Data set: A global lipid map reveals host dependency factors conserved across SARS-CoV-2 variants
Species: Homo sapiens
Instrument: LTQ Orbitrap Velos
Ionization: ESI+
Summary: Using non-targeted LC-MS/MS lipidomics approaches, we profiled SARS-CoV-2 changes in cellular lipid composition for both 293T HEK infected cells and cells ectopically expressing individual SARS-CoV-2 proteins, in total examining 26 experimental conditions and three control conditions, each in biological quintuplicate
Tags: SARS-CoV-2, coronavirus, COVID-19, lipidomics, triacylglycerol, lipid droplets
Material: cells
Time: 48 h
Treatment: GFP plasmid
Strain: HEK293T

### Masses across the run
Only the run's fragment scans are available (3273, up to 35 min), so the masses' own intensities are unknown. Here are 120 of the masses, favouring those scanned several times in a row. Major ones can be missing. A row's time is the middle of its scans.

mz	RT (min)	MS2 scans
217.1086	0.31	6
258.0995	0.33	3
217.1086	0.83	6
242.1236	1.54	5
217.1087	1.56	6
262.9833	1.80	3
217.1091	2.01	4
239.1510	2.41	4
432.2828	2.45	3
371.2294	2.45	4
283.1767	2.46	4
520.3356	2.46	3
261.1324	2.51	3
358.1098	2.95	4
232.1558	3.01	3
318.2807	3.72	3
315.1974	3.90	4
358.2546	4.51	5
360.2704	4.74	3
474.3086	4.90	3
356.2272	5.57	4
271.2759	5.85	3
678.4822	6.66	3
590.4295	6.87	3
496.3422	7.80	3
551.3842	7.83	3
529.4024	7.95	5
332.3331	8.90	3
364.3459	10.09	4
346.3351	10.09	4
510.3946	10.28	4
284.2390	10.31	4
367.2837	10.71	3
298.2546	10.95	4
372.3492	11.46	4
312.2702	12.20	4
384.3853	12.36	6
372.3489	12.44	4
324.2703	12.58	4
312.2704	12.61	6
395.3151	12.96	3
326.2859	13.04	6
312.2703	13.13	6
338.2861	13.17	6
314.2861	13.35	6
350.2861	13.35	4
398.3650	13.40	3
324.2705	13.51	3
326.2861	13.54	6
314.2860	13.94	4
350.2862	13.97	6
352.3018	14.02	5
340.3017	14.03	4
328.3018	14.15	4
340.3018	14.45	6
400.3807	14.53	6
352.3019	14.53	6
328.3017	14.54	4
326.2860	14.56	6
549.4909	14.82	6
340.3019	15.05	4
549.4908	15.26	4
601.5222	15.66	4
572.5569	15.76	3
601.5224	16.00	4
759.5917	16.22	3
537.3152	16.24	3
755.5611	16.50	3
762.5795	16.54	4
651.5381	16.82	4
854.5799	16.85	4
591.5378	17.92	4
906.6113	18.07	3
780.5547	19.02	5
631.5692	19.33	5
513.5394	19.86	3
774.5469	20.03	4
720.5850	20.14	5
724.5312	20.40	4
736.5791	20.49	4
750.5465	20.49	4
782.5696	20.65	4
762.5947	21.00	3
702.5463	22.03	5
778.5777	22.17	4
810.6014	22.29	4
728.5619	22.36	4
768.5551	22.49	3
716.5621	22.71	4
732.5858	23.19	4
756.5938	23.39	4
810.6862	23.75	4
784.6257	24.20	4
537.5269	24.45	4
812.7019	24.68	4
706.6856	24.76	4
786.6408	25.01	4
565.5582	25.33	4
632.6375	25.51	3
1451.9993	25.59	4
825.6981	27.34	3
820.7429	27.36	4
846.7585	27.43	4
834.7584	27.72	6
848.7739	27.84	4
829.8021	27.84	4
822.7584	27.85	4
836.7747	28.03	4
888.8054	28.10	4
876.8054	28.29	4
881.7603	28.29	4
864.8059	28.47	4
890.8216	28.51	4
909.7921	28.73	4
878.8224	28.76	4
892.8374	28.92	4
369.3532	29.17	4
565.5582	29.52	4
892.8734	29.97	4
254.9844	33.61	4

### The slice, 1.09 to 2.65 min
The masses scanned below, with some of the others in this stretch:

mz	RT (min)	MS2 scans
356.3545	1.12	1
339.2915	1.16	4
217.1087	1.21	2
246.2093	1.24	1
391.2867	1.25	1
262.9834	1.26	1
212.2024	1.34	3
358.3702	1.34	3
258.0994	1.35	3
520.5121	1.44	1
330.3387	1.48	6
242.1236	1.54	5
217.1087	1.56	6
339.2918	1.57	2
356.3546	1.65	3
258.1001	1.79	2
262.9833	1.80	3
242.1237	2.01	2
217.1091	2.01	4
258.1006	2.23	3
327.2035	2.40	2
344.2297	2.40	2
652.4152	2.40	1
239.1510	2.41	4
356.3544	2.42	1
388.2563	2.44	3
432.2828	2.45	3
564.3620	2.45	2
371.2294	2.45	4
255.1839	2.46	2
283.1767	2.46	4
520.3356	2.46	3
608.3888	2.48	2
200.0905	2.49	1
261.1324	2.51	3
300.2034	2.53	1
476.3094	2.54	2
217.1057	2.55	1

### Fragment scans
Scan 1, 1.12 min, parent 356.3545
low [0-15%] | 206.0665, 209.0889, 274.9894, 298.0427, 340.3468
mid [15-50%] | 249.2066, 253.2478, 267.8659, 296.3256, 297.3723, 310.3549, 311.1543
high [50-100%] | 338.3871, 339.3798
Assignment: Composition C22H46NO2+; not identified further. A better scan would help confirm this. Much of the strong signal is not assigned to this ion.

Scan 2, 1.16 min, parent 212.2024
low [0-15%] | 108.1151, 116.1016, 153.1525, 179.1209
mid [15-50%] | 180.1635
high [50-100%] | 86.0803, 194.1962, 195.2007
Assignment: Tentative composition C13H26NO+. A better scan would help confirm this. Much of the strong signal is not assigned to this ion.

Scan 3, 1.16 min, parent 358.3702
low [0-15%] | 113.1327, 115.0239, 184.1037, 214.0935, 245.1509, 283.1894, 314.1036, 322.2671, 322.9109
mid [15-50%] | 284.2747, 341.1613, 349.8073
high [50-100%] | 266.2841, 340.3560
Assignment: Tentative composition C22H48NO2+. A better scan would help confirm this. Much of the strong signal is not assigned to this ion.

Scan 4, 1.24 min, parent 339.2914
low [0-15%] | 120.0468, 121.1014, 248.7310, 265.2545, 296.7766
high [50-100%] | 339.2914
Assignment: C21H39O3+; most likely C21H38O3 as [M+H]+. No structure assigned. Estimated probability 0.78.
Peak assignments:
- 339.2914: precursor
- 265.2545: C18H33O+ (loss of C3H6O2)
- 121.1014: C9H13+

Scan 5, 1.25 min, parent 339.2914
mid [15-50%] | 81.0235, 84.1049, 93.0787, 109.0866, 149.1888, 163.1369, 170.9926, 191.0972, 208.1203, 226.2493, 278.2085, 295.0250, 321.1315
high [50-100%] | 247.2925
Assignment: Composition C21H39O3+; not identified further. A better scan would help confirm this. Much of the strong signal is not assigned to this ion.

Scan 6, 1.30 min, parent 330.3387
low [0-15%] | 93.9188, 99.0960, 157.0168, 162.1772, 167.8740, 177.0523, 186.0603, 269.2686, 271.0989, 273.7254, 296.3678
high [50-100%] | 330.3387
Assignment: Tentative composition C20H44NO2+. A better scan would help confirm this.

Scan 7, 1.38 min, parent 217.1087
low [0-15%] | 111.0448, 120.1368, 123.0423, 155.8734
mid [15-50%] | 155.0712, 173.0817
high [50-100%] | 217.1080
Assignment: Low-mass fragments fit 173.0817 C8H13O4+, 155.0712 C8H11O3+, 111.0448 C6H7O2+. Ranked ion formulas (unconfirmed): C10H17O5+, score 0.25. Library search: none.

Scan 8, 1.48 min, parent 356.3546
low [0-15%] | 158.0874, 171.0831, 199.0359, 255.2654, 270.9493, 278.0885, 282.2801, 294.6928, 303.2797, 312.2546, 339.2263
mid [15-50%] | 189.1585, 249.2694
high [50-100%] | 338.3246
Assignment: Tentative composition C22H46NO2+. A better scan would help confirm this. Much of the strong signal is not assigned to this ion.

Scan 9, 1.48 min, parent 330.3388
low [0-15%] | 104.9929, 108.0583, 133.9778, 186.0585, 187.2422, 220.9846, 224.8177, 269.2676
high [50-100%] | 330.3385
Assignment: Composition C20H44NO2+; not identified further. A better scan would help confirm this.

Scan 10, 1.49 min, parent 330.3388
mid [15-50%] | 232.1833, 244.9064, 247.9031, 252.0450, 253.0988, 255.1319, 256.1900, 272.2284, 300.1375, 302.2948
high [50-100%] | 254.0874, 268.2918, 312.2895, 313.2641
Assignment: Tentative composition C20H44NO2+. A better scan would help confirm this. Much of the strong signal is not assigned to this ion.

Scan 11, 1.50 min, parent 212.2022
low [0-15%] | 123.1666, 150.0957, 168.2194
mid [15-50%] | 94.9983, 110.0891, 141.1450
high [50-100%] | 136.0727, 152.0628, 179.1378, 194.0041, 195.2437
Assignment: Tentative composition C13H26NO+. Much of the strong signal is not assigned to this ion.

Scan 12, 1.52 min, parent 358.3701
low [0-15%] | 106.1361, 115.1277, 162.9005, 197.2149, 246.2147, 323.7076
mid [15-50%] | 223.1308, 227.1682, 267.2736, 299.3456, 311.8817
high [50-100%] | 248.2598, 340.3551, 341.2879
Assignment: Composition C22H48NO2+; not identified further. A better scan would help confirm this. Much of the strong signal is not assigned to this ion.

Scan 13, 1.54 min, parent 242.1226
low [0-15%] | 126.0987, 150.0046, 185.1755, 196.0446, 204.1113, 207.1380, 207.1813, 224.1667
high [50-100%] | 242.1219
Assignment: Tentative composition C12H20NO2S+. A better scan would help confirm this.

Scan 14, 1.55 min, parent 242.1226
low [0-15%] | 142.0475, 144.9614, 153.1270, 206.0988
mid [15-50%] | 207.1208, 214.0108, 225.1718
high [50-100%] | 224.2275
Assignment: Tentative composition C12H20NO2S+. A better scan would help confirm this. Much of the strong signal is not assigned to this ion.

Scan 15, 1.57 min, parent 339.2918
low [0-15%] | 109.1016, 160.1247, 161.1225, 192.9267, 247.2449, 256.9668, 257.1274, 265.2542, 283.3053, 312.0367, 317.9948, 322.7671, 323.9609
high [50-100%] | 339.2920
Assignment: Tentative composition C21H39O3+. A better scan would help confirm this.

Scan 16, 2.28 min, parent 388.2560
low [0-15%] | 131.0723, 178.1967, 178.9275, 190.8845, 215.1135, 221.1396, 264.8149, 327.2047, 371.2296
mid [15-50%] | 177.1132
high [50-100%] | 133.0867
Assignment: Octaethylene glycol, OCCOCCOCCOCCOCCOCCOCCOCCO; C16H34O9, [M+NH4]+. No standard was run. Estimated probability 0.91. Likely class: Organooxygen compounds.
Possible structures for C16H34O9 [M+NH4]+ (probability):
- Octaethylene glycol, OCCOCCOCCOCCOCCOCCOCCOCCO (0.91)
- something else (0.09)
Peak assignments:
- 371.2296: C16H35O9+ (loss of NH3)
- 177.1132: C8H17O4+
- 133.0867: C6H13O3+

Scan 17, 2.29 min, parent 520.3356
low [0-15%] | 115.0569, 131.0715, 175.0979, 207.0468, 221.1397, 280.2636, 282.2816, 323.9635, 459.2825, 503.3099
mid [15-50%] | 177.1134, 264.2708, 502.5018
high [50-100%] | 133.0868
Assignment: Composition C22H50NO12+; not identified further. Estimated probability 0.98. Likely class: Organooxygen compounds.
Peak assignments:
- 503.3099: C22H47O12+ (loss of NH3)
- 282.2816: C18H36NO+
- 264.2708: C18H34N+
- 221.1397: C10H21O5+
- 177.1134: C8H17O4+
- 133.0868: C6H13O3+
- 131.0715: C6H11O3+

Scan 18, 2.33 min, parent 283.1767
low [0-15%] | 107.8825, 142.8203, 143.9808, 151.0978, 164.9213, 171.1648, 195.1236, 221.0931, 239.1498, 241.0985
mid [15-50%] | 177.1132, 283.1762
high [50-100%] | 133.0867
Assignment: Hexaethylene glycol, OCCOCCOCCOCCOCCOCCO; C12H26O7, [M+H]+. No standard was run. Estimated probability 0.96. Likely class: Organooxygen compounds.
Possible structures for C12H26O7 [M+H]+ (probability):
- Hexaethylene glycol, OCCOCCOCCOCCOCCOCCO (0.96)
- something else (0.04)
Peak assignments:
- 283.1762: precursor
- 239.1498: C10H23O6+ (loss of C2H4O)
- 195.1236: C8H19O5+ (loss of C4H8O2)
- 177.1132: C8H17O4+ (loss of C4H10O3)
- 133.0867: C6H13O3+ (loss of C6H14O4)

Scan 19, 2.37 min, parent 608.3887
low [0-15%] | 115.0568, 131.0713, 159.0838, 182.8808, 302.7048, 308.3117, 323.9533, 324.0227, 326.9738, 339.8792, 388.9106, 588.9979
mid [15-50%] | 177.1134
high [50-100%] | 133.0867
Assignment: Likely HO-PEG13-OH, OCCOCCOCCOCCOCCOCCOCCOCCOCCOCCOCCOCCOCCO (C26H54O14, [M+NH4]+). Estimated probability 0.73. Likely class: Organooxygen compounds. A better scan would help confirm this.
Possible structures for C26H54O14 [M+NH4]+ (probability):
- HO-PEG13-OH, OCCOCCOCCOCCOCCOCCOCCOCCOCCOCCOCCOCCOCCO (0.73)
- something else (0.27)
Peak assignments:
- 177.1134: C8H17O4+
- 133.0867: C6H13O3+
- 131.0713: C6H11O3+

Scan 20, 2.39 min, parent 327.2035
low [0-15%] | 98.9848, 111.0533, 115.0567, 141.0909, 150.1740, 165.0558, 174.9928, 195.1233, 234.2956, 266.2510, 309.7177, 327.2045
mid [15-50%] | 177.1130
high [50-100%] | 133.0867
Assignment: Tentatively heptaethylene glycol, OCCOCCOCCOCCOCCOCCOCCO (C14H30O8, [M+H]+). A better scan would help confirm this. Estimated probability 0.54.
Possible structures for C14H30O8 [M+H]+ (probability):
- heptaethylene glycol, OCCOCCOCCOCCOCCOCCOCCO (0.54)
- something else (0.46)
Peak assignments:
- 327.2045: precursor
- 177.1130: C8H17O4+ (loss of C6H14O4)
- 165.0558: C9H9O3+
- 133.0867: C6H13O3+ (loss of C8H18O5)

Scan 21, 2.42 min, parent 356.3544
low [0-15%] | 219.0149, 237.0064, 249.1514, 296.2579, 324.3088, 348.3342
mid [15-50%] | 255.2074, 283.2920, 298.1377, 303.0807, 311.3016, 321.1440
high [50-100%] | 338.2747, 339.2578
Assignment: Tentative composition C22H46NO2+. Much of the strong signal is not assigned to this ion.

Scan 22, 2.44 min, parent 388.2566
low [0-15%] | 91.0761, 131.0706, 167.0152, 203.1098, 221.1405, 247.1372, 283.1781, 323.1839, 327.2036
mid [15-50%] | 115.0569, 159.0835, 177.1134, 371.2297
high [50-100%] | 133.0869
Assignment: Likely Octaethylene glycol, OCCOCCOCCOCCOCCOCCOCCOCCO (C16H34O9, [M+NH4]+). Estimated probability 0.89. Likely class: Organooxygen compounds.
Possible structures for C16H34O9 [M+NH4]+ (probability):
- Octaethylene glycol, OCCOCCOCCOCCOCCOCCOCCOCCO (0.89)
- something else (0.11)
Peak assignments:
- 371.2297: C16H35O9+ (loss of NH3)
- 327.2036: C14H31O8+ (loss of C2H7NO)
- 177.1134: C8H17O4+
- 133.0869: C6H13O3+

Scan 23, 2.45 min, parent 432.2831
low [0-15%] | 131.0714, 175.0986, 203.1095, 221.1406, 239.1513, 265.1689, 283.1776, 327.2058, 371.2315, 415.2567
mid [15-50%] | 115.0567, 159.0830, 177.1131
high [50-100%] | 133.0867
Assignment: Likely Nonaethylene glycol, OCCOCCOCCOCCOCCOCCOCCOCCOCCO (C18H38O10, [M+NH4]+). Estimated probability 0.90. Likely class: Organooxygen compounds.
Possible structures for C18H38O10 [M+NH4]+ (probability):
- Nonaethylene glycol, OCCOCCOCCOCCOCCOCCOCCOCCOCCO (0.90)
- something else (0.10)
Peak assignments:
- 415.2567: C18H39O10+ (loss of NH3)
- 177.1131: C8H17O4+
- 133.0867: C6H13O3+

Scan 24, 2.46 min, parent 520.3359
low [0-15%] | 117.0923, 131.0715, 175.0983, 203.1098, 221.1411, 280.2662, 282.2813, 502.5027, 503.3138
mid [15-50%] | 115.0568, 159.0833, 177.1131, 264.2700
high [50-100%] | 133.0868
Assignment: Likely undecaethylene glycol, OCCOCCOCCOCCOCCOCCOCCOCCOCCOCCOCCO (C22H46O12, [M+NH4]+). Estimated probability 0.80. Likely class: Organooxygen compounds.
Possible structures for C22H46O12 [M+NH4]+ (probability):
- undecaethylene glycol, OCCOCCOCCOCCOCCOCCOCCOCCOCCOCCOCCO (0.80)
- something else (0.20)
Peak assignments:
- 264.2700: C18H34N+
- 177.1131: C8H17O4+
- 133.0868: C6H13O3+

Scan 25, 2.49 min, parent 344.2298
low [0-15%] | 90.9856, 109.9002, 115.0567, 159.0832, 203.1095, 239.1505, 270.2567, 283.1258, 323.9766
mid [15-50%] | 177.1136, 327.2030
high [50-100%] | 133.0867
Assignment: Appears at about the same time as scan 20, and together they fit one molecule, C14H30O8, as [M+H]+ there and [M+NH4]+ here. heptaethylene glycol, OCCOCCOCCOCCOCCOCCOCCO; C14H30O8, [M+NH4]+. No standard was run. Estimated probability 0.96. Likely class: Organooxygen compounds.
Possible structures for C14H30O8 [M+NH4]+ (probability):
- heptaethylene glycol, OCCOCCOCCOCCOCCOCCOCCO (0.96)
- something else (0.04)
Peak assignments:
- 327.2030: C14H31O8+ (loss of NH3)
- 239.1505: C10H23O6+ (loss of C4H11NO2)
- 177.1136: C8H17O4+
- 133.0867: C6H13O3+

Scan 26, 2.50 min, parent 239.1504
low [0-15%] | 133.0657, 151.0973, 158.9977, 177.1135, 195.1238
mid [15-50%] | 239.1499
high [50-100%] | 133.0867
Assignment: pentaethylene glycol, OCCOCCOCCOCCOCCO; C10H22O6, [M+H]+. No standard was run. Estimated probability 0.93. Likely class: Organooxygen compounds.
Possible structures for C10H22O6 [M+H]+ (probability):
- pentaethylene glycol, OCCOCCOCCOCCOCCO (0.93)
- something else (0.07)
Peak assignments:
- 239.1499: precursor
- 195.1238: C8H19O5+ (loss of C2H4O)
- 177.1135: C8H17O4+ (loss of C2H6O2)
- 151.0973: C6H15O4+ (loss of C4H8O2)
- 133.0867: C6H13O3+ (loss of C4H10O3)

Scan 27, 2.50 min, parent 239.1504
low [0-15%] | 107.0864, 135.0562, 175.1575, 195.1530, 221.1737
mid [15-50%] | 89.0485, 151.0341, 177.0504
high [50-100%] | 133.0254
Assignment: Composition C10H23O6+; not identified further. A better scan would help confirm this. Much of the strong signal is not assigned to this ion.

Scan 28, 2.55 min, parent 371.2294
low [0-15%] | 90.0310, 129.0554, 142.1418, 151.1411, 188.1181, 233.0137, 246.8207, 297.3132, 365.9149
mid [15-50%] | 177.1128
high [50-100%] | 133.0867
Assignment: This mass peaks at the same time as that of scan 16, and together they fit one molecule, C16H34O9, as [M+NH4]+ there and [M+H]+ here. That would make the ion C16H35O9+.
Peak assignments:
- 177.1128: C8H17O4+ (loss of C8H18O5)
- 133.0867: C6H13O3+
- 129.0554: C6H9O3+

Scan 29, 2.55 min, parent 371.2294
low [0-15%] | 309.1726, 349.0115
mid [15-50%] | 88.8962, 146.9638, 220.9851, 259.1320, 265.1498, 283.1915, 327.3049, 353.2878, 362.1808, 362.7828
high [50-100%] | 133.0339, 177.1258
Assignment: This mass peaks at the same time as that of scan 16, and the two masses fit one molecule, C16H34O9, as [M+NH4]+ there and [M+H]+ here. That would make the ion C16H35O9+.

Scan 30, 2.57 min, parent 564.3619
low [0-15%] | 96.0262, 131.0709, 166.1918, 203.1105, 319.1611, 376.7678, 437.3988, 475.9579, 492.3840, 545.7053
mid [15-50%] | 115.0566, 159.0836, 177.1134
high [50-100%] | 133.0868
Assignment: Likely dodecaethylene glycol, OCCOCCOCCOCCOCCOCCOCCOCCOCCOCCOCCOCCO (C24H50O13, [M+NH4]+). Estimated probability 0.85. Likely class: Organooxygen compounds. A better scan would help confirm this.
Possible structures for C24H50O13 [M+NH4]+ (probability):
- dodecaethylene glycol, OCCOCCOCCOCCOCCOCCOCCOCCOCCOCCOCCOCCO (0.85)
- something else (0.15)
Peak assignments:
- 177.1134: C8H17O4+
- 133.0868: C6H13O3+
- 131.0709: C6H11O3+

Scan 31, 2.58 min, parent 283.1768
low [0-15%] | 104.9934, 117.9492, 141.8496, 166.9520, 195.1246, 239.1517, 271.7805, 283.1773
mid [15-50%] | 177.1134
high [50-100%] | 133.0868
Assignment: Hexaethylene glycol, OCCOCCOCCOCCOCCOCCO; C12H26O7, [M+H]+. No standard was run. Estimated probability 0.95. Likely class: Organooxygen compounds.
Possible structures for C12H26O7 [M+H]+ (probability):
- Hexaethylene glycol, OCCOCCOCCOCCOCCOCCO (0.95)
- something else (0.05)
Peak assignments:
- 283.1773: precursor
- 177.1134: C8H17O4+ (loss of C4H10O3)
- 133.0868: C6H13O3+ (loss of C6H14O4)

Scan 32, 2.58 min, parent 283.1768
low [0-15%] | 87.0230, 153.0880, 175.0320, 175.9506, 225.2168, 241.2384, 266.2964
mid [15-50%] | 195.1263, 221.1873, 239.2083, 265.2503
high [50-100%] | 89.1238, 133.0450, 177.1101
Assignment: Composition C12H27O7+; not identified further. A better scan would help confirm this. Much of the strong signal is not assigned to this ion.

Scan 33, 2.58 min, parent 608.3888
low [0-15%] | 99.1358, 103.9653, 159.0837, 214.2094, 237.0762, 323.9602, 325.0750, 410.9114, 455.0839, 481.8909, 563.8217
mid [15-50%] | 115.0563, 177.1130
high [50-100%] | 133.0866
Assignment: Likely HO-PEG13-OH, OCCOCCOCCOCCOCCOCCOCCOCCOCCOCCOCCOCCOCCO (C26H54O14, [M+NH4]+). Estimated probability 0.80. Likely class: Organooxygen compounds.
Possible structures for C26H54O14 [M+NH4]+ (probability):
- HO-PEG13-OH, OCCOCCOCCOCCOCCOCCOCCOCCOCCOCCOCCOCCOCCO (0.80)
- something else (0.20)
Peak assignments:
- 237.0762: C12H13O5+
- 177.1130: C8H17O4+
- 133.0866: C6H13O3+

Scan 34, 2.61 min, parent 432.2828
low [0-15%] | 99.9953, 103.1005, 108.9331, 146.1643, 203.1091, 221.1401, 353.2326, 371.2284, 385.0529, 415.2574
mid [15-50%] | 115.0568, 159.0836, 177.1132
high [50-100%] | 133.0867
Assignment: Likely Nonaethylene glycol, OCCOCCOCCOCCOCCOCCOCCOCCOCCO (C18H38O10, [M+NH4]+). Estimated probability 0.79. Likely class: Organooxygen compounds.
Possible structures for C18H38O10 [M+NH4]+ (probability):
- Nonaethylene glycol, OCCOCCOCCOCCOCCOCCOCCOCCOCCO (0.79)
- something else (0.21)
Peak assignments:
- 415.2574: C18H39O10+ (loss of NH3)
- 221.1401: C10H21O5+
- 177.1132: C8H17O4+
- 133.0867: C6H13O3+

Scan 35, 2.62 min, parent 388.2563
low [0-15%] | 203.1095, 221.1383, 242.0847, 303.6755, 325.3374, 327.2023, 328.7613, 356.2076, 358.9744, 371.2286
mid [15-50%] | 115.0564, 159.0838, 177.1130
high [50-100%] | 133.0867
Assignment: Likely Octaethylene glycol, OCCOCCOCCOCCOCCOCCOCCOCCO (C16H34O9, [M+NH4]+). A better scan would help confirm this. Estimated probability 0.72.
Possible structures for C16H34O9 [M+NH4]+ (probability):
- Octaethylene glycol, OCCOCCOCCOCCOCCOCCOCCOCCO (0.72)
- something else (0.28)
Peak assignments:
- 371.2286: C16H35O9+ (loss of NH3)
- 327.2023: C14H31O8+ (loss of C2H7NO)
- 177.1130: C8H17O4+
- 133.0867: C6H13O3+

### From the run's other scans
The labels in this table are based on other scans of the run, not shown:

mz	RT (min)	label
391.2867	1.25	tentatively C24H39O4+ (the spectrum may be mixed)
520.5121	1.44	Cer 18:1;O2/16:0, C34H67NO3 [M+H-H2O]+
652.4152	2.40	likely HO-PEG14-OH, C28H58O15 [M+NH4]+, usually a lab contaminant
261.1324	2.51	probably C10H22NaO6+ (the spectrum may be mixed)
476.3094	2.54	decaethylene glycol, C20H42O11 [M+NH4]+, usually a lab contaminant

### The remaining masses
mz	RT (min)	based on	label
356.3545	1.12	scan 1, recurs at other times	probably C22H46NO2+ (the spectrum may be mixed) (perhaps background, or a peak's tail)
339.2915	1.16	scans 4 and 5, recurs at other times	probably C21H38O3 [M+H]+ (perhaps background, or a peak's tail)
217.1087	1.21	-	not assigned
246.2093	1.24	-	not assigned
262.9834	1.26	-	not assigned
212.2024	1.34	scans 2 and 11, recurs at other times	tentatively C13H26NO+ (the spectrum may be mixed) (perhaps background, or a peak's tail)
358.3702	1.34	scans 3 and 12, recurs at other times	tentatively C22H48NO2+ (the spectrum may be mixed) (perhaps background, or a peak's tail)
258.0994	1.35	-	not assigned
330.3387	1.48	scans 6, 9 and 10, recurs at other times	tentatively C20H44NO2+ (perhaps background, or a peak's tail)
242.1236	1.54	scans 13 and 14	tentatively C12H20NO2S+
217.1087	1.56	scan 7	not assigned
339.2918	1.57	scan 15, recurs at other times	tentatively C21H39O3+ (perhaps background, or a peak's tail)
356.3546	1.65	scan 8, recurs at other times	tentatively C22H46NO2+ (the spectrum may be mixed) (perhaps background, or a peak's tail)
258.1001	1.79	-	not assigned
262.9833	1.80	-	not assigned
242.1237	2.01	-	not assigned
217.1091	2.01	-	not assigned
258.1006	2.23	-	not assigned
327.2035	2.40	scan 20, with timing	probably [M+H]+ of the molecule that gives 344.2297 (heptaethylene glycol), usually a lab contaminant
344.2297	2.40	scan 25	heptaethylene glycol, C14H30O8 [M+NH4]+, usually a lab contaminant
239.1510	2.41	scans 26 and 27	pentaethylene glycol, C10H22O6 [M+H]+, usually a lab contaminant
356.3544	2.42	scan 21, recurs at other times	tentatively C22H46NO2+ (the spectrum may be mixed) (perhaps background, or a peak's tail)
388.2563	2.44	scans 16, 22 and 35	Octaethylene glycol, C16H34O9 [M+NH4]+, usually a lab contaminant
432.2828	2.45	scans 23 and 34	likely Nonaethylene glycol, C18H38O10 [M+NH4]+, usually a lab contaminant
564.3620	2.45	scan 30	likely dodecaethylene glycol, C24H50O13 [M+NH4]+, usually a lab contaminant
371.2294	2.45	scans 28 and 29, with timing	probably [M+H]+ of the molecule that gives 388.2563 (Octaethylene glycol), usually a lab contaminant
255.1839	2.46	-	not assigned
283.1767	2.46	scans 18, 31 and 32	Hexaethylene glycol, C12H26O7 [M+H]+, usually a lab contaminant
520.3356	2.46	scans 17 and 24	likely undecaethylene glycol, C22H46O12 [M+NH4]+, usually a lab contaminant
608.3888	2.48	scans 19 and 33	likely HO-PEG13-OH, C26H54O14 [M+NH4]+, usually a lab contaminant
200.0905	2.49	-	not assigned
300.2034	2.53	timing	probably [M+NH4]+ of the molecule that gives 283.1767 (Hexaethylene glycol), usually a lab contaminant
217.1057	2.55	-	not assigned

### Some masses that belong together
- At 2.40 min, 2 masses probably come from one molecule, heptaethylene glycol (C14H30O8), usually a lab contaminant: 344.2297 [M+NH4]+ and 327.2035 [M+H]+.
- At 2.44 min, 2 masses probably come from one molecule, Octaethylene glycol (C16H34O9), usually a lab contaminant: 388.2563 [M+NH4]+ and 371.2294 [M+H]+.
- At 2.46 min, 2 masses probably come from one molecule, Hexaethylene glycol (C12H26O7), usually a lab contaminant: 283.1767 [M+H]+ and 300.2034 [M+NH4]+.